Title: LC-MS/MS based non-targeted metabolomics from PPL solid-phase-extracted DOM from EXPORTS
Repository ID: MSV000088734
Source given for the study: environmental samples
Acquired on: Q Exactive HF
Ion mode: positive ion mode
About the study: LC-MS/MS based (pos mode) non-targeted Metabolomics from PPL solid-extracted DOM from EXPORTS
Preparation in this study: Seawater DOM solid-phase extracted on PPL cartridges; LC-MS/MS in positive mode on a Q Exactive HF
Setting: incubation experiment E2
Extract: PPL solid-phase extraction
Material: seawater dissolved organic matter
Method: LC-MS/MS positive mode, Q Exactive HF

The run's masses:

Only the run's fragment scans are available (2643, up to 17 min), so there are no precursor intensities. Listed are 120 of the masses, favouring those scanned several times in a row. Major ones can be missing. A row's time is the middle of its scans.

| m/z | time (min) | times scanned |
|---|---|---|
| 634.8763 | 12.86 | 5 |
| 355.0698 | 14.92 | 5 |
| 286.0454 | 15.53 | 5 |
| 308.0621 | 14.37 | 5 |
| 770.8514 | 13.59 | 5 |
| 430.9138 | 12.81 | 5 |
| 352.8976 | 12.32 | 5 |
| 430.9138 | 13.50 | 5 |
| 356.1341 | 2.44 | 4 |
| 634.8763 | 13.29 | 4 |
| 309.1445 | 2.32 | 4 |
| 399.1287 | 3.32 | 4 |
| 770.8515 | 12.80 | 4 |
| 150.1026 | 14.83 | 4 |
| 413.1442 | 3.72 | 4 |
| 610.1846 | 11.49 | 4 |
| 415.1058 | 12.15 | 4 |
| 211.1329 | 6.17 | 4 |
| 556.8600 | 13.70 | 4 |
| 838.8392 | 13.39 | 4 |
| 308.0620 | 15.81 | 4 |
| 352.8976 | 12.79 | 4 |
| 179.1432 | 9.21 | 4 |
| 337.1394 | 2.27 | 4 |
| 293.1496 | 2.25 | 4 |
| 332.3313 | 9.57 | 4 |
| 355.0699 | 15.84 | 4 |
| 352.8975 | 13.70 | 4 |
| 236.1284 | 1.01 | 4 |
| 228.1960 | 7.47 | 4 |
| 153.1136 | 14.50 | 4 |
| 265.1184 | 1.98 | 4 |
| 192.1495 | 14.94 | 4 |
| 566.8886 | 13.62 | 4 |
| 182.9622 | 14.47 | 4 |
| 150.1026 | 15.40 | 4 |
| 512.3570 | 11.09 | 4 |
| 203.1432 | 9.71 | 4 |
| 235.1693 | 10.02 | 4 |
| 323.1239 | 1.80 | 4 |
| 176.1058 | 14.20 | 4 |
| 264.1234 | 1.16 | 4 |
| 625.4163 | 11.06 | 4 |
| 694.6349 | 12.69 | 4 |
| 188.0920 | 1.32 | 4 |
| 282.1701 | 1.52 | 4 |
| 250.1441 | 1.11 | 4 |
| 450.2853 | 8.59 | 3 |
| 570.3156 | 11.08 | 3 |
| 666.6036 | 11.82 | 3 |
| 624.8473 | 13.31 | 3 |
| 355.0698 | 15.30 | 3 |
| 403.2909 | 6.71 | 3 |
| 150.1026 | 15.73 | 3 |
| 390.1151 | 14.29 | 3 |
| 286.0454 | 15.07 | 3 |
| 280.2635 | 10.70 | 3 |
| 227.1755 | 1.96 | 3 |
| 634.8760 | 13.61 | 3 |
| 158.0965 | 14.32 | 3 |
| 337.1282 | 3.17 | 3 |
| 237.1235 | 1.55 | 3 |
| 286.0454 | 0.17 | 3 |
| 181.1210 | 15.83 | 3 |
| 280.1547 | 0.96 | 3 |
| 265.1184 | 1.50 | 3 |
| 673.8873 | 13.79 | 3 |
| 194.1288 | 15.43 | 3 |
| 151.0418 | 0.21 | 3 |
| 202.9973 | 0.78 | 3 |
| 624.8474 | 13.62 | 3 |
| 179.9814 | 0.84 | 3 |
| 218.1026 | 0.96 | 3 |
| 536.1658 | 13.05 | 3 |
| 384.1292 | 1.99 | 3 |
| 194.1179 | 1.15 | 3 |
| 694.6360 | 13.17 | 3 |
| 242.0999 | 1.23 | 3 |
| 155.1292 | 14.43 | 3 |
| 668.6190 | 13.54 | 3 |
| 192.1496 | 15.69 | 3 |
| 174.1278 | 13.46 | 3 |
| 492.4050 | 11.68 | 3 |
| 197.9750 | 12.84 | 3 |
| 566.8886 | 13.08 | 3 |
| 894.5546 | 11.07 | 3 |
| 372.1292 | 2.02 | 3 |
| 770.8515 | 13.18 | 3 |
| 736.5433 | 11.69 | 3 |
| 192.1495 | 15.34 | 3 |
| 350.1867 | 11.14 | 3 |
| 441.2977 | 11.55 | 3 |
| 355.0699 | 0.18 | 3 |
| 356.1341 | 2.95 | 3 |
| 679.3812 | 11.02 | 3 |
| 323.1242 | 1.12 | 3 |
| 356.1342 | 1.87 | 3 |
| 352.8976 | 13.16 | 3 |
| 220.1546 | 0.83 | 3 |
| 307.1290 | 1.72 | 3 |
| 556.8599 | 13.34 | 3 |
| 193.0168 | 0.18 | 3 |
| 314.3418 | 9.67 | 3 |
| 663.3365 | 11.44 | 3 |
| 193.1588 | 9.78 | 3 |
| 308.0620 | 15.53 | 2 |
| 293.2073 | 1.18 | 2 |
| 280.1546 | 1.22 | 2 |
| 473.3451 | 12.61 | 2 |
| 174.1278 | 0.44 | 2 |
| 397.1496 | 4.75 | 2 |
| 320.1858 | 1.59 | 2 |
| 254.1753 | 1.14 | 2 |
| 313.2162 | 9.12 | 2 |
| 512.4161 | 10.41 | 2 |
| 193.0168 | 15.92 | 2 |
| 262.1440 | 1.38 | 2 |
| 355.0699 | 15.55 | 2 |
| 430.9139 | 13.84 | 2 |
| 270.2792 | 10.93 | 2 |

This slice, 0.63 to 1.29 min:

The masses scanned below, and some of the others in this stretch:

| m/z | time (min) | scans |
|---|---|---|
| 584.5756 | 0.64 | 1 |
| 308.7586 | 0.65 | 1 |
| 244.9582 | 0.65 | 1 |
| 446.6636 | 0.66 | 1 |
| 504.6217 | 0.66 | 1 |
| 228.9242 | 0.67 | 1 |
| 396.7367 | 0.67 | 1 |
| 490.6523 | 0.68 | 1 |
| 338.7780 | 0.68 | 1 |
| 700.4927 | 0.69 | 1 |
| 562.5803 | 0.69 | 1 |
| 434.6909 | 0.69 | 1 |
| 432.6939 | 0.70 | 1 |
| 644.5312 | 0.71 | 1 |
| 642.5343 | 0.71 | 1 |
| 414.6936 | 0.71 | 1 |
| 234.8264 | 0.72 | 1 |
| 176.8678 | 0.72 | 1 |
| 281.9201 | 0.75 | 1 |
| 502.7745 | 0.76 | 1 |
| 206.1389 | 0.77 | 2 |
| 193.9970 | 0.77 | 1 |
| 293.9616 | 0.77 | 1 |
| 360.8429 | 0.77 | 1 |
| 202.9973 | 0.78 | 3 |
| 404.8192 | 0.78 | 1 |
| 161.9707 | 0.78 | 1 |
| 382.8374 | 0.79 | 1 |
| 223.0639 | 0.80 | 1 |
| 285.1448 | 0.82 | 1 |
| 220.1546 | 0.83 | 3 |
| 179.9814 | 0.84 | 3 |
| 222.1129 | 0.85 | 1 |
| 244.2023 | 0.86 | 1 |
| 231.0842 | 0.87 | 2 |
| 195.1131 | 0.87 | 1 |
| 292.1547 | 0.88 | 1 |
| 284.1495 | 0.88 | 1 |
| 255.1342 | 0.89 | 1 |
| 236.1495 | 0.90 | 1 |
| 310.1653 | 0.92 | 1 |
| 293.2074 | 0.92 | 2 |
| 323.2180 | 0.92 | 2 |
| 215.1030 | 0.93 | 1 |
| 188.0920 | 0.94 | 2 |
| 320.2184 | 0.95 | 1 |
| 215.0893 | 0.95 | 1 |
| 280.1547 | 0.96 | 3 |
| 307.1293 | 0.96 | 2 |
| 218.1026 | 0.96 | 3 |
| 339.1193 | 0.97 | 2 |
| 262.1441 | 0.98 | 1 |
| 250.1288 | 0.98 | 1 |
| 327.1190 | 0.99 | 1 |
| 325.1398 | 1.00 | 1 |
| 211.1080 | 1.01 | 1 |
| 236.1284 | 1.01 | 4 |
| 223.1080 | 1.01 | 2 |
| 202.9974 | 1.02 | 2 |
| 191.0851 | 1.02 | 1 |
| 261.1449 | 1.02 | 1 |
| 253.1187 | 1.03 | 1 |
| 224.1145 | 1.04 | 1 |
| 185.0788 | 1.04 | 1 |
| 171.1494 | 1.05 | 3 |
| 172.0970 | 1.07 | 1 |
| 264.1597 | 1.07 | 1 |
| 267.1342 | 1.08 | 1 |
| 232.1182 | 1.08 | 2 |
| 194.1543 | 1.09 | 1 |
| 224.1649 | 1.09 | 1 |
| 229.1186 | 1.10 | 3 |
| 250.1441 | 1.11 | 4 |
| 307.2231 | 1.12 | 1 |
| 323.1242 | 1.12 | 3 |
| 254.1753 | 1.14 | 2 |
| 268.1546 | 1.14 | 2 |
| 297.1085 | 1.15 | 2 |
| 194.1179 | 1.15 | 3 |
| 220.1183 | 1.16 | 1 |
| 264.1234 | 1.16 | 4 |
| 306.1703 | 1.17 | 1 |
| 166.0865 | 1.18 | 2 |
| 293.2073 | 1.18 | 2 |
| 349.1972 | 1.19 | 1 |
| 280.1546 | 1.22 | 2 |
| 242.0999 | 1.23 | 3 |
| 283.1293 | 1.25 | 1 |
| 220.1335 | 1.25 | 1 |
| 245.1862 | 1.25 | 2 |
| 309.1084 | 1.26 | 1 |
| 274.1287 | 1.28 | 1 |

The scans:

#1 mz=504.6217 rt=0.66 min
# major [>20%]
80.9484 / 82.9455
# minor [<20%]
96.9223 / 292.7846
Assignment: Reads as inorganic or metal-containing ion. Estimated probability 0.80.

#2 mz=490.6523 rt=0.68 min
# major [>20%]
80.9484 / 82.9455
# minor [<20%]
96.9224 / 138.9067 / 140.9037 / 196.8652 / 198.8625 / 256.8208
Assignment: Reads as inorganic or metal-containing ion. Estimated probability 0.80.

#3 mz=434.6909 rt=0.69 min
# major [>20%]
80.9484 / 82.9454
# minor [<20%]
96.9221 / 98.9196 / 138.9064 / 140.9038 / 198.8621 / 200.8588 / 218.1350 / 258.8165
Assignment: Reads as inorganic or metal-containing ion. Estimated probability 0.80.

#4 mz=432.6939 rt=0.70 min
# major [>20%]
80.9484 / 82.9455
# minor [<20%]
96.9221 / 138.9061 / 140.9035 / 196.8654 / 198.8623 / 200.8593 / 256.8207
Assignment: Reads as inorganic or metal-containing ion. Estimated probability 0.80.

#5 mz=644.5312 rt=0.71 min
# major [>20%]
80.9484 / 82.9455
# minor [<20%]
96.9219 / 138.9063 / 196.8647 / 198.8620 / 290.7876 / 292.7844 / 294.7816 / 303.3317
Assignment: Reads as inorganic or metal-containing ion. Estimated probability 0.80.

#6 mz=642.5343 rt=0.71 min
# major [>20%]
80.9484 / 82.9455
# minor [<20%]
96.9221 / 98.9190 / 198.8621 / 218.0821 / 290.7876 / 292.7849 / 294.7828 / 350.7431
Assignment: Reads as inorganic or metal-containing ion. Estimated probability 0.80.

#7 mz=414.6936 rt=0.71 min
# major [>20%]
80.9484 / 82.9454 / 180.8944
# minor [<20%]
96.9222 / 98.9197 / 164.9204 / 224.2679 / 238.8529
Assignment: Reads as inorganic or metal-containing ion. Estimated probability 0.80.

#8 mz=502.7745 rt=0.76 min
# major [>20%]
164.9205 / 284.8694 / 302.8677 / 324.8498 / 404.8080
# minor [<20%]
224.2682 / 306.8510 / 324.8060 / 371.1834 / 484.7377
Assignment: Reads as inorganic or metal-containing ion. Estimated probability 0.80.

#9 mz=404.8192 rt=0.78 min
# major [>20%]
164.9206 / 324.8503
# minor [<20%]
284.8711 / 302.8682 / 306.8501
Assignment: Reads as inorganic or metal-containing ion. Estimated probability 0.80.

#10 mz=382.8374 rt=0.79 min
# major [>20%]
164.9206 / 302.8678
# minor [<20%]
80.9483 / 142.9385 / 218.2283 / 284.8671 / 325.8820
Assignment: Reads as inorganic or metal-containing ion. Estimated probability 0.80.

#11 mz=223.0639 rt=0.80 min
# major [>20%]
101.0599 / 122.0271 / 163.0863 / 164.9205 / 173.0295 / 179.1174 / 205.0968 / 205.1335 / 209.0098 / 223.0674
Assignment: Fragments with one fitting formula: 101.0599 C5H9O2+. No formula scored well. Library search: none.

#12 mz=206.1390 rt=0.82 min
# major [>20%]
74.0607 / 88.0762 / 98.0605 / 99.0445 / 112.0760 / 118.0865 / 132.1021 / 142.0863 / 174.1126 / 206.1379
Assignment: Composition C9H20NO4+; not identified further. Estimated probability 1.00.
Peak assignments:
m/z 74.0607 C3H8NO+
m/z 88.0762 C4H10NO+
m/z 98.0605 C5H8NO+
m/z 99.0445 C5H7O2+
m/z 112.0760 C6H10NO+
m/z 118.0865 C5H12NO2+
m/z 132.1021 C6H14NO2+
m/z 142.0863 C7H12NO2+
m/z 174.1126 C8H16NO3+
m/z 206.1379 C9H20NO4+ precursor

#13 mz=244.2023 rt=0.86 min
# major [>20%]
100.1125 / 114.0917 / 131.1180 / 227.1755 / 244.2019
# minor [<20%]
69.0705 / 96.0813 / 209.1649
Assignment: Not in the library, but it fragments like N8-Acetylspermidine (CC(O)=NCCCCNCCCN) offset by +56.0262 = +C3H4O. That gives C12H25N3O2 ([M+H]+). Treat the relationship as a lead only.
Peak assignments:
m/z 114.0917 C6H12NO+
m/z 131.1180 C6H15N2O+
m/z 227.1755 C12H23N2O2+
m/z 244.2019 C12H26N3O2+ precursor

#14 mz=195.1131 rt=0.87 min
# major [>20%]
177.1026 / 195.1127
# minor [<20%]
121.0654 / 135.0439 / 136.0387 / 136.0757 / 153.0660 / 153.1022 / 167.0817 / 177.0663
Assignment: Composition C10H15N2O2+; not identified further. Estimated probability 1.00.
Candidates for C10H14N2O2 [M+H]+, with the chance of each:
Laccarin, CC(O)=C1C(O)=NC2C1=NCCC2C 0.11
other 0.89
Peak assignments:
m/z 121.0654 C8H9O+
m/z 135.0439 C8H7O2+
m/z 136.0757 C8H10NO+
m/z 153.0660 C7H9N2O2+
m/z 153.1022 C8H13N2O+
m/z 167.0817 C8H11N2O2+
m/z 177.1026 C10H13N2O+
m/z 195.1127 C10H15N2O2+ precursor

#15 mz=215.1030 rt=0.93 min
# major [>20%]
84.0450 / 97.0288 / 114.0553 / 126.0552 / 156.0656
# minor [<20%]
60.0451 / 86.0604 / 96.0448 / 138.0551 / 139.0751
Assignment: Composition C9H15N2O4+; not identified further. Estimated probability 0.99.
Peak assignments:
m/z 60.0451 C2H6NO+
m/z 84.0450 C4H6NO+
m/z 86.0604 C4H8NO+
m/z 96.0448 C5H6NO+
m/z 97.0288 C5H5O2+
m/z 114.0553 C5H8NO2+
m/z 126.0552 C6H8NO2+
m/z 138.0551 C7H8NO2+
m/z 139.0751 C8H11O2+
m/z 156.0656 C7H10NO3+

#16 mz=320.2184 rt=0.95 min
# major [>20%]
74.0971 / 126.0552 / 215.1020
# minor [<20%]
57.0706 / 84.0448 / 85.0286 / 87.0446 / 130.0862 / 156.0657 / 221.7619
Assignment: Best ion formula, uncertain: C14H30N3O5+. This ion alone may not settle the call. Estimated probability 0.55.
Peak assignments:
m/z 57.0706 C4H9+
m/z 74.0971 C4H12N+
m/z 84.0448 C4H6NO+
m/z 85.0286 C4H5O2+
m/z 87.0446 C4H7O2+
m/z 126.0552 C6H8NO2+
m/z 130.0862 C6H12NO2+
m/z 156.0657 C7H10NO3+

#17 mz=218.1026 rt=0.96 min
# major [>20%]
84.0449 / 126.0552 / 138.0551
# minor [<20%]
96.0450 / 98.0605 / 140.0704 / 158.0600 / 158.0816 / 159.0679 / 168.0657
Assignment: Composition C9H16NO5+; not identified further. Estimated probability 1.00.
Peak assignments:
m/z 84.0449 C4H6NO+
m/z 96.0450 C5H6NO+
m/z 98.0605 C5H8NO+
m/z 126.0552 C6H8NO2+
m/z 138.0551 C7H8NO2+
m/z 140.0704 C7H10NO2+
m/z 158.0816 C7H12NO3+
m/z 168.0657 C8H10NO3+

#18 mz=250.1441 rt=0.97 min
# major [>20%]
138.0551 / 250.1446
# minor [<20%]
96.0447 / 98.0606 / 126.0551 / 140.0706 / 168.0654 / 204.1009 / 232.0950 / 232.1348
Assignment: Composition C14H20NO3+; not identified further. Estimated probability 0.99.
Peak assignments:
m/z 96.0447 C5H6NO+
m/z 98.0606 C5H8NO+
m/z 126.0551 C6H8NO2+
m/z 138.0551 C7H8NO2+
m/z 140.0706 C7H10NO2+
m/z 168.0654 C8H10NO3+
m/z 232.1348 C14H18NO2+
m/z 250.1446 C14H20NO3+ precursor

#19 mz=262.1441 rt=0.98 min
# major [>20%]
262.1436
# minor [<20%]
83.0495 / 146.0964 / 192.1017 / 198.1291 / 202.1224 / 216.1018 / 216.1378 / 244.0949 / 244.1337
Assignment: Composition C15H20NO3+; not identified further. Estimated probability 1.00.
Peak assignments:
m/z 83.0495 C5H7O+
m/z 146.0964 C10H12N+
m/z 192.1017 C11H14NO2+
m/z 198.1291 C14H16N+
m/z 202.1224 C13H16NO+
m/z 216.1018 C13H14NO2+
m/z 244.1337 C15H18NO2+
m/z 262.1436 C15H20NO3+ precursor

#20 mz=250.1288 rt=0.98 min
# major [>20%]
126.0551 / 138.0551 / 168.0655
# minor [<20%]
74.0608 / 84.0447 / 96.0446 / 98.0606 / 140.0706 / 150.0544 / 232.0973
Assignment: Likely formula C10H19NO6 ([M+H]+, ion C10H20NO6+). Estimated probability 0.93. Class: Organooxygen compounds.
Peak assignments:
m/z 74.0608 C3H8NO+
m/z 84.0447 C4H6NO+
m/z 96.0446 C5H6NO+
m/z 98.0606 C5H8NO+
m/z 126.0551 C6H8NO2+
m/z 138.0551 C7H8NO2+
m/z 140.0706 C7H10NO2+
m/z 168.0655 C8H10NO3+

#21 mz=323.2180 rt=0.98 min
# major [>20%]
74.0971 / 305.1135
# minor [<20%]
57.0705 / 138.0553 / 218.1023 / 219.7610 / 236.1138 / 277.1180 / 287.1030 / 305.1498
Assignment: Fragments with one fitting formula: 74.0971 C4H12N+, 57.0705 C4H9+. No formula scored well. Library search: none.

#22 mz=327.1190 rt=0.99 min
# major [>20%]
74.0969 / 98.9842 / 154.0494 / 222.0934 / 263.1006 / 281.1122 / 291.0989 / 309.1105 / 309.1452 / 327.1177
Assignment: Composition C14H19N2O7+; not identified further. A better scan would help confirm this.

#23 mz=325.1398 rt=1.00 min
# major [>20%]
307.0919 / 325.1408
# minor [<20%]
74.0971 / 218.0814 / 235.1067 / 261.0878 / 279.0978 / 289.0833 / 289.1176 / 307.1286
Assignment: Best ion formula, uncertain: C15H21N2O6+.

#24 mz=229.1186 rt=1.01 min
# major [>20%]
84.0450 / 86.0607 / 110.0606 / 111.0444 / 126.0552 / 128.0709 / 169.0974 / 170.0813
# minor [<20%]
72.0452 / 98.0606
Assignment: Composition C10H17N2O4+; not identified further. Estimated probability 1.00.
Candidates for C10H18N2O5 [M+H-H2O]+, with the chance of each:
CC(=O)NC1C(O)OC(C)C(O)C1NC(C)=O 0.07
2,4-diacetamido-2,4,6-trideoxy-altrose, CC(=O)NC1C(C)OC(O)C(NC(C)=O)C1O 0.05
other 0.88
Peak assignments:
m/z 72.0452 C3H6NO+
m/z 84.0450 C4H6NO+
m/z 86.0607 C4H8NO+
m/z 98.0606 C5H8NO+
m/z 110.0606 C6H8NO+
m/z 111.0444 C6H7O2+
m/z 126.0552 C6H8NO2+
m/z 128.0709 C6H10NO2+
m/z 169.0974 C8H13N2O2+
m/z 170.0813 C8H12NO3+

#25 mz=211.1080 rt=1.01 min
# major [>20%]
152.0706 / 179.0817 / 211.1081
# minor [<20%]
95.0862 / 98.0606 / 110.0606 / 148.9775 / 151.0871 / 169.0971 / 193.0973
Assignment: Composition C10H15N2O3+; not identified further. Estimated probability 0.98.
Peak assignments:
m/z 95.0862 C7H11+
m/z 98.0606 C5H8NO+
m/z 110.0606 C6H8NO+
m/z 151.0871 C8H11N2O+
m/z 152.0706 C8H10NO2+
m/z 169.0971 C8H13N2O2+
m/z 179.0817 C9H11N2O2+
m/z 193.0973 C10H13N2O2+
m/z 211.1081 C10H15N2O3+ precursor

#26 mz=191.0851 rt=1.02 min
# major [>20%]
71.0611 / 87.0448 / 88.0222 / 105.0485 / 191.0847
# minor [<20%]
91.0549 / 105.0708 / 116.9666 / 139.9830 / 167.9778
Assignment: Likely formula C7H14N2O2S ([M+H]+, ion C7H15N2O2S+). Estimated probability 0.77.
Peak assignments:
m/z 71.0611 C3H7N2+
m/z 87.0448 C4H7O2+
m/z 88.0222 C3H6NS+
m/z 105.0485 C3H9N2S+
m/z 191.0847 C7H15N2O2S+ precursor

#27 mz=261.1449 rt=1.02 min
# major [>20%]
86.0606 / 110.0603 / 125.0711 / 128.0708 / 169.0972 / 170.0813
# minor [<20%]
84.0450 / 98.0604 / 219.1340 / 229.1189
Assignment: Likely formula C11H20N2O5 ([M+H]+, ion C11H21N2O5+). Estimated probability 0.96.
Peak assignments:
m/z 84.0450 C4H6NO+
m/z 86.0606 C4H8NO+
m/z 98.0604 C5H8NO+
m/z 110.0603 C6H8NO+
m/z 125.0711 C6H9N2O+
m/z 128.0708 C6H10NO2+
m/z 169.0972 C8H13N2O2+
m/z 170.0813 C8H12NO3+
m/z 219.1340 C9H19N2O4+
m/z 229.1189 C10H17N2O4+

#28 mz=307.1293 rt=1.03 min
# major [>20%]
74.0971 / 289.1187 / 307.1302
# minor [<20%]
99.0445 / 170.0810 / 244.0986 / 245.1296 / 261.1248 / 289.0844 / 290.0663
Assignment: Best ion formula, uncertain: C15H19N2O5+. A better scan would help confirm this. Estimated probability 0.82.
Candidates for C15H18N2O5 [M+H]+, with the chance of each:
COc1ccc(CCN2C(=O)NC(CCC(=O)O)C2=O)cc1 0.11
other 0.89
Peak assignments:
m/z 74.0971 C4H12N+
m/z 99.0445 C5H7O2+
m/z 170.0810 C8H12NO3+
m/z 244.0986 C14H14NO3+
m/z 245.1296 C14H17N2O2+
m/z 261.1248 C14H17N2O3+
m/z 289.1187 C15H17N2O4+
m/z 307.1302 C15H19N2O5+ precursor

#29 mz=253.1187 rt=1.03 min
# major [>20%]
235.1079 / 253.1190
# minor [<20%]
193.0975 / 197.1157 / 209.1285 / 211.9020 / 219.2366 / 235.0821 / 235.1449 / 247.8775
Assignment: Composition C12H17N2O4+; not identified further. A better scan would help confirm this. Estimated probability 0.94.
Peak assignments:
m/z 193.0975 C10H13N2O2+
m/z 209.1285 C11H17N2O2+
m/z 235.1079 C12H15N2O3+
m/z 253.1190 C12H17N2O4+ precursor

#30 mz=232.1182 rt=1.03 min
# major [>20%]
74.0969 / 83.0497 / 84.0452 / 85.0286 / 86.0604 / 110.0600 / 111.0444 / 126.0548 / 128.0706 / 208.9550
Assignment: Best ion formula, uncertain: C10H18NO5+. This spectrum alone may not be enough to confirm it. Estimated probability 0.74.
Peak assignments:
m/z 74.0969 C4H12N+
m/z 83.0497 C5H7O+
m/z 84.0452 C4H6NO+
m/z 85.0286 C4H5O2+
m/z 86.0604 C4H8NO+
m/z 110.0600 C6H8NO+
m/z 111.0444 C6H7O2+
m/z 126.0548 C6H8NO2+
m/z 128.0706 C6H10NO2+

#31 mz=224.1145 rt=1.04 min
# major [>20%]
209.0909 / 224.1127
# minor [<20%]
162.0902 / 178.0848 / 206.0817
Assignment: No formula scored well. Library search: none.

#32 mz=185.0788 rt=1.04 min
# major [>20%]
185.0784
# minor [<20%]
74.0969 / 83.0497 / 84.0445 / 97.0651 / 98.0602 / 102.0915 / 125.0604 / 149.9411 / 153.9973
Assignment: No formula scored well. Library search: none.

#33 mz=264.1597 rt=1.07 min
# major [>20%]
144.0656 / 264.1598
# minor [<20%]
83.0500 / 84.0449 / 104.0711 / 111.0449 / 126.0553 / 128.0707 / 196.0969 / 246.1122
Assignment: Composition C15H22NO3+; not identified further. Estimated probability 0.95.
Peak assignments:
m/z 83.0500 C5H7O+
m/z 84.0449 C4H6NO+
m/z 104.0711 C4H10NO2+
m/z 111.0449 C6H7O2+
m/z 126.0553 C6H8NO2+
m/z 128.0707 C6H10NO2+
m/z 144.0656 C6H10NO3+
m/z 196.0969 C10H14NO3+
m/z 264.1598 C15H22NO3+ precursor

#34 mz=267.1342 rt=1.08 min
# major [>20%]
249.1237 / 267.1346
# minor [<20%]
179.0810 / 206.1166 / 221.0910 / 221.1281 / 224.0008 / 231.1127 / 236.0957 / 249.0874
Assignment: Likely formula C13H18N2O4 ([M+H]+, ion C13H19N2O4+).

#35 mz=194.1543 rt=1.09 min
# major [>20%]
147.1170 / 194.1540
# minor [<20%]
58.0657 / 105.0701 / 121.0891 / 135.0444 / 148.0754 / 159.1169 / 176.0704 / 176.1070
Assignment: Composition C12H20NO+; not identified further. Estimated probability 0.91.
Peak assignments:
m/z 105.0701 C8H9+
m/z 147.1170 C11H15+
m/z 159.1169 C12H15+
m/z 194.1540 C12H20NO+ precursor

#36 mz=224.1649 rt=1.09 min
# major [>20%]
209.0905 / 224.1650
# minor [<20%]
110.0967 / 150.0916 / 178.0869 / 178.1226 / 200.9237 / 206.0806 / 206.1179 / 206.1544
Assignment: Best ion formula, uncertain: C13H22NO2+. A better scan would help confirm this.

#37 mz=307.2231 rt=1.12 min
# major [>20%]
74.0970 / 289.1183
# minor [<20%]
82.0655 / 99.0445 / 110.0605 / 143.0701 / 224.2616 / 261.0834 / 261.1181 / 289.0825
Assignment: Fragments with one fitting formula: 99.0445 C5H7O2+, 82.0655 C5H8N+, 74.0970 C4H12N+. No formula scored well. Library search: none.

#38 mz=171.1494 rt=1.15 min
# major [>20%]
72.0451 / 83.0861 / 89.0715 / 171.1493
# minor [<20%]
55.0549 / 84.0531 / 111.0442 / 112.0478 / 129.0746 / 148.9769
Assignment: Likely formula C9H18N2O ([M+H]+, ion C9H19N2O+). Estimated probability 0.88.
Candidates for C9H18N2O [M+H]+, with the chance of each:
3-Cyclohexyl-1,1-dimethylurea, CN(C)C(=O)NC1CCCCC1 0.14
other 0.86
Peak assignments:
m/z 55.0549 C4H7+
m/z 72.0451 C3H6NO+
m/z 83.0861 C6H11+
m/z 89.0715 C3H9N2O+
m/z 171.1493 C9H19N2O+ precursor

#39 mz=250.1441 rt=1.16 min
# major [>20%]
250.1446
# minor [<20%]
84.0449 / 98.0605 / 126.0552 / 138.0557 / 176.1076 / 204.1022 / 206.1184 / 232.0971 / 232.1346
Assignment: Composition C14H20NO3+; not identified further. Estimated probability 1.00.
Peak assignments:
m/z 84.0449 C4H6NO+
m/z 98.0605 C5H8NO+
m/z 126.0552 C6H8NO2+
m/z 138.0557 C7H8NO2+
m/z 176.1076 C11H14NO+
m/z 204.1022 C12H14NO2+
m/z 206.1184 C12H16NO2+
m/z 232.1346 C14H18NO2+
m/z 250.1446 C14H20NO3+ precursor

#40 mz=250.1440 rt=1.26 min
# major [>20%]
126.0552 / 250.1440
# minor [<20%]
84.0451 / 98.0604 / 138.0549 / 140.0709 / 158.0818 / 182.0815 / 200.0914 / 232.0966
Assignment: Composition C14H20NO3+; not identified further. Estimated probability 1.00.
Peak assignments:
m/z 84.0451 C4H6NO+
m/z 98.0604 C5H8NO+
m/z 126.0552 C6H8NO2+
m/z 138.0549 C7H8NO2+
m/z 140.0709 C7H10NO2+
m/z 158.0818 C7H12NO3+
m/z 182.0815 C9H12NO3+
m/z 250.1440 C14H20NO3+ precursor

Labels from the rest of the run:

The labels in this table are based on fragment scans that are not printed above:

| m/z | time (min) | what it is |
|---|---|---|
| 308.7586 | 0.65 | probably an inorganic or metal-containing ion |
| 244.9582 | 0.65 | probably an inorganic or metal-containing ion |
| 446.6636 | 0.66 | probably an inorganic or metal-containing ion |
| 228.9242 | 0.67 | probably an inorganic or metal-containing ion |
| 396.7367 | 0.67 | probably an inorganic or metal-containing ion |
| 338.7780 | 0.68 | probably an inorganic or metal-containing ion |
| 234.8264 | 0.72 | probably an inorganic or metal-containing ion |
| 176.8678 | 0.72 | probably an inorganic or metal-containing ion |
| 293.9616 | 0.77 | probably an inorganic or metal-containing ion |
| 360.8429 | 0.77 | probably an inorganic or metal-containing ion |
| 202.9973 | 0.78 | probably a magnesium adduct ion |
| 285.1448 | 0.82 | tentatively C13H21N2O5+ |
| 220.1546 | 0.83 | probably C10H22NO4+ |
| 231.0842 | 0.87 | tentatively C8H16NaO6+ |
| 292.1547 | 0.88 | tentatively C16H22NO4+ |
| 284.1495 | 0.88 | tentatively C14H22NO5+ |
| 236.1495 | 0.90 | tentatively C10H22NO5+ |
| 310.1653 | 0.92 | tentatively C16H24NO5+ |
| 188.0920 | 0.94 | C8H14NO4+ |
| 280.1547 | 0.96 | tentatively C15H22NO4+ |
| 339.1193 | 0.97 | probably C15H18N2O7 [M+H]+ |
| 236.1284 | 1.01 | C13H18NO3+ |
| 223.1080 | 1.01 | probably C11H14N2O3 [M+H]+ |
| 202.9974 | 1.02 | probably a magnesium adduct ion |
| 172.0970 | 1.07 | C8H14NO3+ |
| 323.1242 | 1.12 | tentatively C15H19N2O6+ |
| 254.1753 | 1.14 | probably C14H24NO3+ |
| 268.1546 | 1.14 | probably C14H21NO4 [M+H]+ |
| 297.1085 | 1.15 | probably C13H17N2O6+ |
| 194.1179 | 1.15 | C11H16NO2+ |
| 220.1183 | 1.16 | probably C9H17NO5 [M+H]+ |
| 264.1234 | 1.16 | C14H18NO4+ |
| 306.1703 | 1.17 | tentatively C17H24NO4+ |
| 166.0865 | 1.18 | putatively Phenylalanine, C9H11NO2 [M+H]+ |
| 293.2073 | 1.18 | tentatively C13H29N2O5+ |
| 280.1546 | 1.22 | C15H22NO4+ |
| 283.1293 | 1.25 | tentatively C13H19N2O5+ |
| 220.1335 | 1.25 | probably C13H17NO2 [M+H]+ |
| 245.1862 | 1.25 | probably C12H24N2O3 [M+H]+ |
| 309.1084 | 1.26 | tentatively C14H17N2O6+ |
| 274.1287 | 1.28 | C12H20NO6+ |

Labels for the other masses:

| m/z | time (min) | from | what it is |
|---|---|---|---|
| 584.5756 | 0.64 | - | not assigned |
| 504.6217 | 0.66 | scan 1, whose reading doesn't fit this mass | not assigned |
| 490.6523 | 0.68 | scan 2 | probably an inorganic or metal-containing ion |
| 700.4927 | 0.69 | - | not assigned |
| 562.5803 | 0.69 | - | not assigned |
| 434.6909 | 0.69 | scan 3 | probably an inorganic or metal-containing ion |
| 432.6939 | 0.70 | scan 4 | probably an inorganic or metal-containing ion |
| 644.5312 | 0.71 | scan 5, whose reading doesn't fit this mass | not assigned |
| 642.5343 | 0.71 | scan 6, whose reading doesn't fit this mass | not assigned |
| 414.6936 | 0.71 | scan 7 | probably an inorganic or metal-containing ion |
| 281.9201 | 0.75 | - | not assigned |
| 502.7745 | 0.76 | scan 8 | probably an inorganic or metal-containing ion |
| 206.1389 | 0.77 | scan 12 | C9H20NO4+ |
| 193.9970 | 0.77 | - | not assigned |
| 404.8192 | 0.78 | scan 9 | probably an inorganic or metal-containing ion |
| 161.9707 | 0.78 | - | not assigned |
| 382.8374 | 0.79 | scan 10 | probably an inorganic or metal-containing ion |
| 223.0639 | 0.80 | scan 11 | not assigned |
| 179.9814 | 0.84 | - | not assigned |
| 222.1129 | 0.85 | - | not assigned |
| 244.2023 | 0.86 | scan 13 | probably C12H25N3O2 [M+H]+ |
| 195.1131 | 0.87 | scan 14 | C10H15N2O2+ |
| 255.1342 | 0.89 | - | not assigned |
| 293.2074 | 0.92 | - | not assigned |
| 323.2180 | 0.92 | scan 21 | not assigned |
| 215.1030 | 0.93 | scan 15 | C9H15N2O4+ |
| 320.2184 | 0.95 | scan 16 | tentatively C14H30N3O5+ |
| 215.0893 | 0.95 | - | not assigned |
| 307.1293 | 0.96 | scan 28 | tentatively C15H19N2O5+ |
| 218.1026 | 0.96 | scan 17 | C9H16NO5+ |
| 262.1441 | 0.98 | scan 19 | C15H20NO3+ |
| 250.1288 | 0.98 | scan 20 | probably C10H19NO6 [M+H]+ |
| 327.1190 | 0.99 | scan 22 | probably C14H19N2O7+ |
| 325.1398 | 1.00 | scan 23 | tentatively C15H21N2O6+ |
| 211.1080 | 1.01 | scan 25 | C10H15N2O3+ |
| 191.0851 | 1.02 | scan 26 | probably C7H14N2O2S [M+H]+ |
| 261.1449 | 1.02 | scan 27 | probably C11H20N2O5 [M+H]+ |
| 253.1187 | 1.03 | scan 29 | probably C12H17N2O4+ |
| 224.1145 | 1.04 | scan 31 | not assigned |
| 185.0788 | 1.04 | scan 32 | not assigned |
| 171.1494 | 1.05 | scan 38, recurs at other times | probably C9H18N2O [M+H]+ (perhaps background, or a peak's tail) |
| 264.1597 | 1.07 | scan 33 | C15H22NO3+ |
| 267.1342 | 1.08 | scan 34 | probably C13H18N2O4 [M+H]+ |
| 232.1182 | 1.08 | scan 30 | tentatively C10H18NO5+ |
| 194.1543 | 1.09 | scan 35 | C12H20NO+ |
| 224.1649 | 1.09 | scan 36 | tentatively C13H22NO2+ |
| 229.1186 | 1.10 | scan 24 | C10H17N2O4+ |
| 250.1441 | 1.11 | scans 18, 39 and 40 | C14H20NO3+ |
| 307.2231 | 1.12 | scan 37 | not assigned |
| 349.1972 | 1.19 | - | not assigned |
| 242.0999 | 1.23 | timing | probably [M+Na]+ of the molecule that gives 220.1183 (C9H17NO5) |

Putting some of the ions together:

- At 1.16 min, 2 masses probably come from one molecule, C9H17NO5: 220.1183 [M+H]+ and 242.0999 [M+Na]+.